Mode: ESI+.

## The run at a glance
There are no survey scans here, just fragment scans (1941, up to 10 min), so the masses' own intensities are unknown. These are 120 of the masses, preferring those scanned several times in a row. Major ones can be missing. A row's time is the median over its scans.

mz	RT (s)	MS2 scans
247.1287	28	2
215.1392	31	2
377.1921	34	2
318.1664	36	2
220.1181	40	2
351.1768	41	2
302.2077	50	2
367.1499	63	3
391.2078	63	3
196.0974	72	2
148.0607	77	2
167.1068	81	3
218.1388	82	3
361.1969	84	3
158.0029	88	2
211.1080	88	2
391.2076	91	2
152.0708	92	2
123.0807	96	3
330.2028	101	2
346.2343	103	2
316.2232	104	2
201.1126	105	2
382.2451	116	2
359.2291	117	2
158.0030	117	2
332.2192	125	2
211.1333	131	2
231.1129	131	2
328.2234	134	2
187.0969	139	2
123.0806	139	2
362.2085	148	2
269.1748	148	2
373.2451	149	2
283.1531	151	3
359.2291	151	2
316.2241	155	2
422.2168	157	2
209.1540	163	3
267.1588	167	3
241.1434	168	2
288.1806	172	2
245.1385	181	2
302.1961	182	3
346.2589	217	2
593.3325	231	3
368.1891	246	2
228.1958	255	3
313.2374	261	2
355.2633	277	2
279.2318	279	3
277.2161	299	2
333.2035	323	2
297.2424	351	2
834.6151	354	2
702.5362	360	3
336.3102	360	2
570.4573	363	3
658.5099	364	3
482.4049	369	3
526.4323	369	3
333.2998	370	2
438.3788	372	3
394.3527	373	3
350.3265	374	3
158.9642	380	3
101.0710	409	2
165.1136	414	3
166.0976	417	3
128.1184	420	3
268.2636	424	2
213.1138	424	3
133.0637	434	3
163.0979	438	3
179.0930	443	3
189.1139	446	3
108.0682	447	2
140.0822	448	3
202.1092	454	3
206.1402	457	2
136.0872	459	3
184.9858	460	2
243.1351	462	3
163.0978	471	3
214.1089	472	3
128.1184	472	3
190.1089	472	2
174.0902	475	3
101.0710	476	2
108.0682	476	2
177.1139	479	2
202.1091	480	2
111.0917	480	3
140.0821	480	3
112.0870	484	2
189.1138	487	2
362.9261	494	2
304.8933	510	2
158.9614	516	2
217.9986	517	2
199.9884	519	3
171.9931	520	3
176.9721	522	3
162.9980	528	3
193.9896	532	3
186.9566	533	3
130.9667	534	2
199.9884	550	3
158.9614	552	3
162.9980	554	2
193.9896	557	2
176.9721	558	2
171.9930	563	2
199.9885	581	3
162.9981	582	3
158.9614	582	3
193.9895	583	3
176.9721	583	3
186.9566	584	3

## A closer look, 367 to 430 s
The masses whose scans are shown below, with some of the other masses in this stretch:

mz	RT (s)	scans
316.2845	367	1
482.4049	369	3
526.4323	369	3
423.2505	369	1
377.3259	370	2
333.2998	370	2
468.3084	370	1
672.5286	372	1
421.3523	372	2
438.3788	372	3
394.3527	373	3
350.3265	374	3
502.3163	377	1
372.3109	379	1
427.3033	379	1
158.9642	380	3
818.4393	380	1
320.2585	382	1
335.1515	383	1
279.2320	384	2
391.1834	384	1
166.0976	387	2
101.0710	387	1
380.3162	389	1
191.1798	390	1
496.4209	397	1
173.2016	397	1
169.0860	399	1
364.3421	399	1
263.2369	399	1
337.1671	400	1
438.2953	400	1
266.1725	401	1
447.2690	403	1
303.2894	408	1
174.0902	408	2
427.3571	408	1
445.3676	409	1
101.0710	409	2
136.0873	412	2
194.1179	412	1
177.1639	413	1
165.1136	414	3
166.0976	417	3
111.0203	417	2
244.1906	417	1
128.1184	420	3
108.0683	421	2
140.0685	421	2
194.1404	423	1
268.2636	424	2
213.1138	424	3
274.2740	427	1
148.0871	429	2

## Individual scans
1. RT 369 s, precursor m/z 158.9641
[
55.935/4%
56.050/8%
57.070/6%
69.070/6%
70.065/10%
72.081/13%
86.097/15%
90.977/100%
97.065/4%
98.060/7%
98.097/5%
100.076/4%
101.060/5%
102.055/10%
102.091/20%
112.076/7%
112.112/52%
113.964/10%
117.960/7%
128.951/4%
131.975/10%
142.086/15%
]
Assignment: Likely salt cluster ion. A better scan would help confirm this.

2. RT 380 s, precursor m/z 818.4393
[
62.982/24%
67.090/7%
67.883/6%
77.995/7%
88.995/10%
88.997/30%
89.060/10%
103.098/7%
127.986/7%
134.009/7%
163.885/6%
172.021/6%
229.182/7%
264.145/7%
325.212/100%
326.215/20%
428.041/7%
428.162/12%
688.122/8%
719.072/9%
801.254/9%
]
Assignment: Small ions: 103.098 C3H11N4+, 89.060 C4H9O2+.

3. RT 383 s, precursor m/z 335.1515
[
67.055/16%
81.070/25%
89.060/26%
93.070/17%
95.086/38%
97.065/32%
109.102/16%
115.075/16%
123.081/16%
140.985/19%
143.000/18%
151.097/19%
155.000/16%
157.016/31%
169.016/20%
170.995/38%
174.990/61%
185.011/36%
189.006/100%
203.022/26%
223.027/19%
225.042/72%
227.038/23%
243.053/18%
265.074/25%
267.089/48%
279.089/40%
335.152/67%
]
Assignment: Likely metal adduct ion.

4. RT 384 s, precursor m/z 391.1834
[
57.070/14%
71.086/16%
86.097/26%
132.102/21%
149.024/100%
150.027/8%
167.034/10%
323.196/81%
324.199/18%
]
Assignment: Small ions: 132.102 C6H14NO2+, 86.097 C5H12N+, 71.086 C5H11+, 57.070 C4H9+.

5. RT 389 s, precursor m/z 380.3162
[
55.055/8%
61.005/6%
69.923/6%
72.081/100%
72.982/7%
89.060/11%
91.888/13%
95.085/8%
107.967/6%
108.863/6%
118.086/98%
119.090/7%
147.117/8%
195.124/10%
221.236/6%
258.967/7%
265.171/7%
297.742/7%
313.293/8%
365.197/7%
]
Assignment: Tentatively the lipid FA 18:2 amide of norvaline (C23H41NO3, [M+H]+).
Annotated peaks: 147.117 C11H15+ | 118.086 C5H12NO2+ | 95.085 C7H11+ | 72.081 C4H10N+ | 55.055 C4H7+

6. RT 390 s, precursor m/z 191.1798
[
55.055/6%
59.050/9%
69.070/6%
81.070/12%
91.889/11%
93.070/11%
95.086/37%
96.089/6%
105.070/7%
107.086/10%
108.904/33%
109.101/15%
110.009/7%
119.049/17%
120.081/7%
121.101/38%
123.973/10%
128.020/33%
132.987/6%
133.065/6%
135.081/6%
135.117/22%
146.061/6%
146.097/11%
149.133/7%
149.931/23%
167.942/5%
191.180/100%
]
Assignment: Losses from the precursor: C3H6 to 149.133, C4H8 to 135.117. Small ions: 149.133 C11H17+, 135.117 C10H15+, 121.101 C9H13+, 109.101 C8H13+, 107.086 C8H11+, 105.070 C8H9+, 95.086 C7H11+, 93.070 C7H9+, 81.070 C6H9+, 69.070 C5H9+, 55.055 C4H7+.

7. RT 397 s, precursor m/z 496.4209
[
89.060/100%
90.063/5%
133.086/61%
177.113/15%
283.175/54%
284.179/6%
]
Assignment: Ion C26H58NO7+, likely [M+NH4]+ of C26H54O7; structure open.
Annotated peaks: 283.175 C12H27O7+

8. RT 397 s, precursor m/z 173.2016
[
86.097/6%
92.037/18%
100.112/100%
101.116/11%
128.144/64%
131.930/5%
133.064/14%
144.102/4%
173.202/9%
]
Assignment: Ion C10H25N2+, likely [M+H]+ of C10H24N2; structure open. Likely class: Organonitrogen compounds.
Annotated peaks: 173.202 C10H25N2+ (precursor) | 128.144 C8H18N+ | 100.112 C6H14N+ | 86.097 C5H12N+

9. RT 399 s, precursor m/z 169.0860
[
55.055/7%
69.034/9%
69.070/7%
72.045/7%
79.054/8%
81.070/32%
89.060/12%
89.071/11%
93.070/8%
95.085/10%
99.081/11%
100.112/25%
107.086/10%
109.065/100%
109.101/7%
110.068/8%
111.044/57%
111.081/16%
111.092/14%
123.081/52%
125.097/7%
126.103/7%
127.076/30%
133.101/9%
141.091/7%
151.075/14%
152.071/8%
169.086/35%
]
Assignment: Ion C9H13O3+, likely [M+H]+ of C9H12O3; structure open.
Structure candidates for C9H12O3 [M+H]+, most likely first: 0.11 3,5-dimethyl-5-(2-oxopropyl)furan-2-one, CC(=O)CC1(C)C=C(C)C(=O)O1 | 0.09 3-methyl-2-(3-oxobutyl)-2H-furan-5-one, CC(=O)CCC1OC(=O)C=C1C | 0.04 2-(3-oxobutyl)cyclopentane-1,3-dione, CC(=O)CCC1C(=O)CCC1=O | 0.04 CC(=O)CCC1=C(C)COC1=O (in silico) | 0.72 something else
Annotated peaks: 169.086 C9H13O3+ (precursor) | 151.075 C9H11O2+ | 141.091 C8H13O2+ | 127.076 C7H11O2+ | 125.097 C8H13O+ | 123.081 C8H11O+ | 111.081 C7H11O+ | 111.044 C6H7O2+ | 109.065 C7H9O+ | 107.086 C8H11+ | 99.081 C6H11O+ | 95.085 C7H11+ | 93.070 C7H9+ | 89.060 C4H9O2+ | 81.070 C6H9+ | 79.054 C6H7+ | 69.070 C5H9+ | 69.034 C4H5O+ | 55.055 C4H7+

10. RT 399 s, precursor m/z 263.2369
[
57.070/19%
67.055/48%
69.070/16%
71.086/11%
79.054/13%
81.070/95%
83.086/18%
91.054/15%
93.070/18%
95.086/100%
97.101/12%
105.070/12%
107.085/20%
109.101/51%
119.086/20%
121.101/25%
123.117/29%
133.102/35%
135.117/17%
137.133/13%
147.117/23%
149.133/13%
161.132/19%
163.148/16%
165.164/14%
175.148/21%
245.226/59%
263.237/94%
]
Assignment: Ion formula C18H31O+; adduct and structure open.
Annotated peaks: 263.237 C18H31O+ (precursor) | 245.226 C18H29+ | 175.148 C13H19+ | 165.164 C12H21+ | 163.148 C12H19+ | 161.132 C12H17+ | 149.133 C11H17+ | 147.117 C11H15+ | 137.133 C10H17+ | 135.117 C10H15+ | 133.102 C10H13+ | 123.117 C9H15+ | 121.101 C9H13+ | 119.086 C9H11+ | 109.101 C8H13+ | 107.085 C8H11+ | 105.070 C8H9+ | 97.101 C7H13+ | 95.086 C7H11+ | 93.070 C7H9+ | 91.054 C7H7+ | 83.086 C6H11+ | 81.070 C6H9+ | 79.054 C6H7+ | 71.086 C5H11+ | 69.070 C5H9+ | 67.055 C5H7+ | 57.070 C4H9+

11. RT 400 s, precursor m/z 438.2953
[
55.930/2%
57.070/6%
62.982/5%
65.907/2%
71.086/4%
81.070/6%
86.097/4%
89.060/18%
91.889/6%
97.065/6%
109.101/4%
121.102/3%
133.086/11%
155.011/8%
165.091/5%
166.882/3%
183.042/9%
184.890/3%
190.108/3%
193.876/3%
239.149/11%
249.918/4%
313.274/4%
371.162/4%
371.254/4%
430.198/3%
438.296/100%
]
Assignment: Small ions: 133.086 C6H13O3+, 121.102 C9H13+, 109.101 C8H13+, 97.065 C6H9O+, 89.060 C4H9O2+, 86.097 C5H12N+, 81.070 C6H9+, 71.086 C5H11+, 57.070 C4H9+.

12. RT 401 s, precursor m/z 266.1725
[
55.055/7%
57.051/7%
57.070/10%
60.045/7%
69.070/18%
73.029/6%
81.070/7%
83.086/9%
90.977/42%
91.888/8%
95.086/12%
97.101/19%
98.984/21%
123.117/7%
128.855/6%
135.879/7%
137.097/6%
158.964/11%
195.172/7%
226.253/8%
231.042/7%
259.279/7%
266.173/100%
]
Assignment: Ion C13H25NNaO3+, likely [M+Na]+ of C13H25NO3; structure open. Likely class: Fatty Acyls. Another ion of the same compound would help confirm this.
Annotated peaks: 266.173 C13H25NNaO3+ (precursor) | 195.172 C11H24NaO+ | 137.097 C9H13O+ | 123.117 C9H15+ | 97.101 C7H13+ | 95.086 C7H11+ | 83.086 C6H11+ | 81.070 C6H9+ | 73.029 C3H5O2+ | 69.070 C5H9+ | 60.045 C2H6NO+ | 57.070 C4H9+ | 55.055 C4H7+

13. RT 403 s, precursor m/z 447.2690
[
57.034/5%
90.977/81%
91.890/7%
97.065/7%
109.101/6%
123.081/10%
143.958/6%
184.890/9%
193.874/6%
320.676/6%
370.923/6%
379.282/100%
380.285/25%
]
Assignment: Small ions: 123.081 C8H11O+, 109.101 C8H13+, 97.065 C6H9O+.

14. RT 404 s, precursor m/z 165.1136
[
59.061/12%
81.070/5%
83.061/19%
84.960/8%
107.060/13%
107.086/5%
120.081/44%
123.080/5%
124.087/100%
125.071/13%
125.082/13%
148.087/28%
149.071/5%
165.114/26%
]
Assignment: Ion formula C8H13N4+; adduct and structure open.
Annotated peaks: 165.114 C8H13N4+ (precursor) | 148.087 C8H10N3+ | 125.082 C5H9N4+ | 124.087 C6H10N3+ | 107.060 C6H7N2+ | 83.061 C4H7N2+ | 81.070 C6H9+ | 59.061 C2H7N2+

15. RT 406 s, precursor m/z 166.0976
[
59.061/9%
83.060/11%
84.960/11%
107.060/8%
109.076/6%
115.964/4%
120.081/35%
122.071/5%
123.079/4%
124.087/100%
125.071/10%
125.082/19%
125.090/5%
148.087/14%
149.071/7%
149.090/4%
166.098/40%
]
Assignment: Ion C8H12N3O+, likely [M+H]+ of C8H11N3O; structure open.
Structure candidates for C8H11N3O [M+H]+, most likely first: 0.09 N-(2,5-dimethylpyrimidin-4-yl)acetamide, CC(=O)Nc1nc(C)ncc1C (in silico) | 0.04 CC(=O)Nc1cnc(C)nc1C (in silico) | 0.04 CC(=O)Nc1nc(C)cnc1C (in silico) | 0.83 something else
Annotated peaks: 166.098 C8H12N3O+ (precursor) | 149.071 C8H9N2O+ | 148.087 C8H10N3+ | 125.071 C6H9N2O+ | 124.087 C6H10N3+ | 122.071 C6H8N3+ | 109.076 C6H9N2+ | 107.060 C6H7N2+ | 83.060 C4H7N2+ | 59.061 C2H7N2+

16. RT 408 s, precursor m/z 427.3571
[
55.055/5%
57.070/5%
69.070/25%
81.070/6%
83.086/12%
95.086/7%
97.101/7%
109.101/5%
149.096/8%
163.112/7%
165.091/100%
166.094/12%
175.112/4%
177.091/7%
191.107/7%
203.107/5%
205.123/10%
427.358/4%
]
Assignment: Ion formula C29H47O2+; adduct and structure open. Likely class: Prenol lipids.
Annotated peaks: 427.358 C29H47O2+ (precursor) | 205.123 C13H17O2+ | 203.107 C13H15O2+ | 191.107 C12H15O2+ | 177.091 C11H13O2+ | 175.112 C12H15O+ | 165.091 C10H13O2+ | 163.112 C11H15O+ | 149.096 C10H13O+ | 109.101 C8H13+ | 97.101 C7H13+ | 95.086 C7H11+ | 83.086 C6H11+ | 81.070 C6H9+ | 69.070 C5H9+ | 57.070 C4H9+ | 55.055 C4H7+

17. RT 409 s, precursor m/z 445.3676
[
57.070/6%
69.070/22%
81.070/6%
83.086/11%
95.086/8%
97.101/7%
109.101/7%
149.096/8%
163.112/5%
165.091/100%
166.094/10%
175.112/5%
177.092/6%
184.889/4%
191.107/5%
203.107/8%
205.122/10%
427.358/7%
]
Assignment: Ion formula C29H49O3+; adduct and structure open.
Annotated peaks: 427.358 C29H47O2+ | 205.122 C13H17O2+ | 203.107 C13H15O2+ | 191.107 C12H15O2+ | 177.092 C11H13O2+ | 175.112 C12H15O+ | 165.091 C10H13O2+ | 163.112 C11H15O+ | 149.096 C10H13O+ | 109.101 C8H13+ | 97.101 C7H13+ | 95.086 C7H11+ | 83.086 C6H11+ | 81.070 C6H9+ | 69.070 C5H9+ | 57.070 C4H9+

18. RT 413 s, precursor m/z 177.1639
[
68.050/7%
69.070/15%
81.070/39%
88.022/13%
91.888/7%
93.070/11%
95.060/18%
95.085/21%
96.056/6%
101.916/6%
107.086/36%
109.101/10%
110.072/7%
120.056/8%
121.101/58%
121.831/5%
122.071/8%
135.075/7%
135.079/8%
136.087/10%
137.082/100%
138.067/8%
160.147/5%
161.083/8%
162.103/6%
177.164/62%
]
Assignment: Ion formula probably C13H21+.
Annotated peaks: 177.164 C13H21+ (precursor) | 121.101 C9H13+ | 109.101 C8H13+ | 107.086 C8H11+ | 95.085 C7H11+ | 93.070 C7H9+ | 81.070 C6H9+ | 69.070 C5H9+

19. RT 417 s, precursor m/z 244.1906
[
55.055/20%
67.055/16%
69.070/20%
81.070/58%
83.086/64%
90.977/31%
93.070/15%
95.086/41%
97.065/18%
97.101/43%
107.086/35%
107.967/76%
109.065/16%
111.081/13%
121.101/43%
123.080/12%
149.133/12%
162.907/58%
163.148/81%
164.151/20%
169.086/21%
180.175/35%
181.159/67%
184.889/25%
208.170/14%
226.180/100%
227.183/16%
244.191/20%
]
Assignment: Ion C13H26NO3+, likely [M+H]+ of C13H25NO3; structure open.
Structure candidates for C13H25NO3 [M+H]+, most likely first: 0.12 13-amino-13-oxotridecanoic acid, NC(=O)CCCCCCCCCCCC(=O)O (in silico) | 0.88 something else
Annotated peaks: 244.191 C13H26NO3+ (precursor) | 226.180 C13H24NO2+ | 208.170 C13H22NO+ | 181.159 C12H21O+ | 180.175 C12H22N+ | 163.148 C12H19+ | 149.133 C11H17+ | 123.080 C8H11O+ | 121.101 C9H13+ | 111.081 C7H11O+ | 109.065 C7H9O+ | 107.086 C8H11+ | 97.101 C7H13+ | 97.065 C6H9O+ | 95.086 C7H11+ | 93.070 C7H9+ | 83.086 C6H11+ | 81.070 C6H9+ | 69.070 C5H9+ | 67.055 C5H7+ | 55.055 C4H7+

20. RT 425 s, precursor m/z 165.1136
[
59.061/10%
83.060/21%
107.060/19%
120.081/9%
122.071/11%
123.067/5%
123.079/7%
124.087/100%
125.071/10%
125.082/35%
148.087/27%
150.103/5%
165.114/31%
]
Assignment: Ion formula C8H13N4+; adduct and structure open.
Annotated peaks: 165.114 C8H13N4+ (precursor) | 148.087 C8H10N3+ | 125.082 C5H9N4+ | 124.087 C6H10N3+ | 123.067 C5H7N4+ | 122.071 C6H8N3+ | 107.060 C6H7N2+ | 83.060 C4H7N2+ | 59.061 C2H7N2+

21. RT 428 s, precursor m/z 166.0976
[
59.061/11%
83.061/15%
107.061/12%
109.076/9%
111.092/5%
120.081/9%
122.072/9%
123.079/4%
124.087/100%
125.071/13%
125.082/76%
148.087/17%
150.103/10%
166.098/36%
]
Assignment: Ion C8H12N3O+, likely [M+H]+ of C8H11N3O; structure open.
Structure candidates for C8H11N3O [M+H]+, most likely first: 0.09 N-(2,5-dimethylpyrimidin-4-yl)acetamide, CC(=O)Nc1nc(C)ncc1C (in silico) | 0.04 CC(=O)Nc1cnc(C)nc1C (in silico) | 0.04 CC(=O)Nc1nc(C)cnc1C (in silico) | 0.83 something else
Annotated peaks: 166.098 C8H12N3O+ (precursor) | 148.087 C8H10N3+ | 125.071 C6H9N2O+ | 124.087 C6H10N3+ | 122.072 C6H8N3+ | 111.092 C6H11N2+ | 109.076 C6H9N2+ | 107.061 C6H7N2+ | 83.061 C4H7N2+ | 59.061 C2H7N2+

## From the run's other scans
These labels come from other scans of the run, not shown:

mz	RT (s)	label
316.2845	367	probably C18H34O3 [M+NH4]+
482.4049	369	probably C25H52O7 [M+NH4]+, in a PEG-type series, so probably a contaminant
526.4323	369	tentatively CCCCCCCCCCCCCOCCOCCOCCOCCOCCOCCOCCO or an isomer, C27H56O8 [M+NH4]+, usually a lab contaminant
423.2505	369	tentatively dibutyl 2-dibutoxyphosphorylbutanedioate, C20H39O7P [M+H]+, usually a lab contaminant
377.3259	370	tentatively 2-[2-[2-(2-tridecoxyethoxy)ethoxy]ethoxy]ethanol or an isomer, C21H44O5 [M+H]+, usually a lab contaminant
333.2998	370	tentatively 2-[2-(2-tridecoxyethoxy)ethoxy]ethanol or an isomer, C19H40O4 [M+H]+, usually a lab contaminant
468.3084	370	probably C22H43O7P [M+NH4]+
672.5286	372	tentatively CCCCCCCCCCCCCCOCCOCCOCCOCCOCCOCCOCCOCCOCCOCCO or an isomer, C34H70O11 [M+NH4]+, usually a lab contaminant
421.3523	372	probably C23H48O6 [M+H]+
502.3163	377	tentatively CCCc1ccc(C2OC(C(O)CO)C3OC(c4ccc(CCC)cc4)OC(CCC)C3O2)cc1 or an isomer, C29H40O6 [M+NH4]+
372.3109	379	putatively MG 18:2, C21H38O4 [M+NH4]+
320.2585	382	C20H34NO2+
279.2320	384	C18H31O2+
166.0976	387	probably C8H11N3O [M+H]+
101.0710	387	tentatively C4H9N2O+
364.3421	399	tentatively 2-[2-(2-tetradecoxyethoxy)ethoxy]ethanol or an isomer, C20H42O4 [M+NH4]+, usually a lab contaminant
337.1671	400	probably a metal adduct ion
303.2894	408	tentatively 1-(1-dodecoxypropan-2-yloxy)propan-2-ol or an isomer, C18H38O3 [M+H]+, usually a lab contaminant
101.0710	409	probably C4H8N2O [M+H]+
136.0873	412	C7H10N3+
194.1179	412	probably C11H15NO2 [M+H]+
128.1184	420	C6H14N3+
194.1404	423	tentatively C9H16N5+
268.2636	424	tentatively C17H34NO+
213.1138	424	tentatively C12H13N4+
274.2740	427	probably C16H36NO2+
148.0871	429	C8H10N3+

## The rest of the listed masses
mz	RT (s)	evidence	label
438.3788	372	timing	probably [M+NH4]+ of the molecule that gives 421.3523 (C23H48O6)
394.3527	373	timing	probably [M+NH4]+ of the molecule that gives 377.3259 (C21H44O5), usually a lab contaminant
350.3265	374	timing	probably [M+NH4]+ of the molecule that gives 333.2998 (tentatively 2-[2-(2-tridecoxyethoxy)ethoxy]ethanol or an isomer), usually a lab contaminant
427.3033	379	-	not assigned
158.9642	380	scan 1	probably a salt cluster ion
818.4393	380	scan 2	not assigned
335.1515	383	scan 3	probably a metal adduct ion
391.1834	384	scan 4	not assigned
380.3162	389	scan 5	tentatively FA 18:2 amide of norvaline, C23H41NO3 [M+H]+
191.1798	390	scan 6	not assigned
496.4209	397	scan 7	probably C26H54O7 [M+NH4]+, in a PEG-type series, so probably a contaminant
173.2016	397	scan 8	probably C10H24N2 [M+H]+
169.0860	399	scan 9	probably C9H12O3 [M+H]+
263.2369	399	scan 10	C18H31O+
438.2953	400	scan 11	not assigned
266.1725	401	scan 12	probably C13H25NO3 [M+Na]+
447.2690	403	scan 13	not assigned
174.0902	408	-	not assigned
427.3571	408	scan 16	C29H47O2+
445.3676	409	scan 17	C29H49O3+
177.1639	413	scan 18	tentatively C13H21+
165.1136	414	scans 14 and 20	C8H13N4+
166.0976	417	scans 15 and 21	probably C8H11N3O [M+H]+
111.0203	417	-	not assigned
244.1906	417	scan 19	probably C13H25NO3 [M+H]+
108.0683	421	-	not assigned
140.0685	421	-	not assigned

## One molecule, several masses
- At 370 s, 2 masses probably come from one molecule, tentatively 2-[2-[2-(2-tridecoxyethoxy)ethoxy]ethoxy]ethanol or an isomer (C21H44O5), usually a lab contaminant: 377.3259 [M+H]+ and 394.3527 [M+NH4]+.
- At 370 s, 2 masses probably come from one molecule, tentatively 2-[2-(2-tridecoxyethoxy)ethoxy]ethanol or an isomer (C19H40O4), usually a lab contaminant: 333.2998 [M+H]+ and 350.3265 [M+NH4]+.
- At 372 s, 2 masses probably come from one molecule, C23H48O6: 421.3523 [M+H]+ and 438.3788 [M+NH4]+.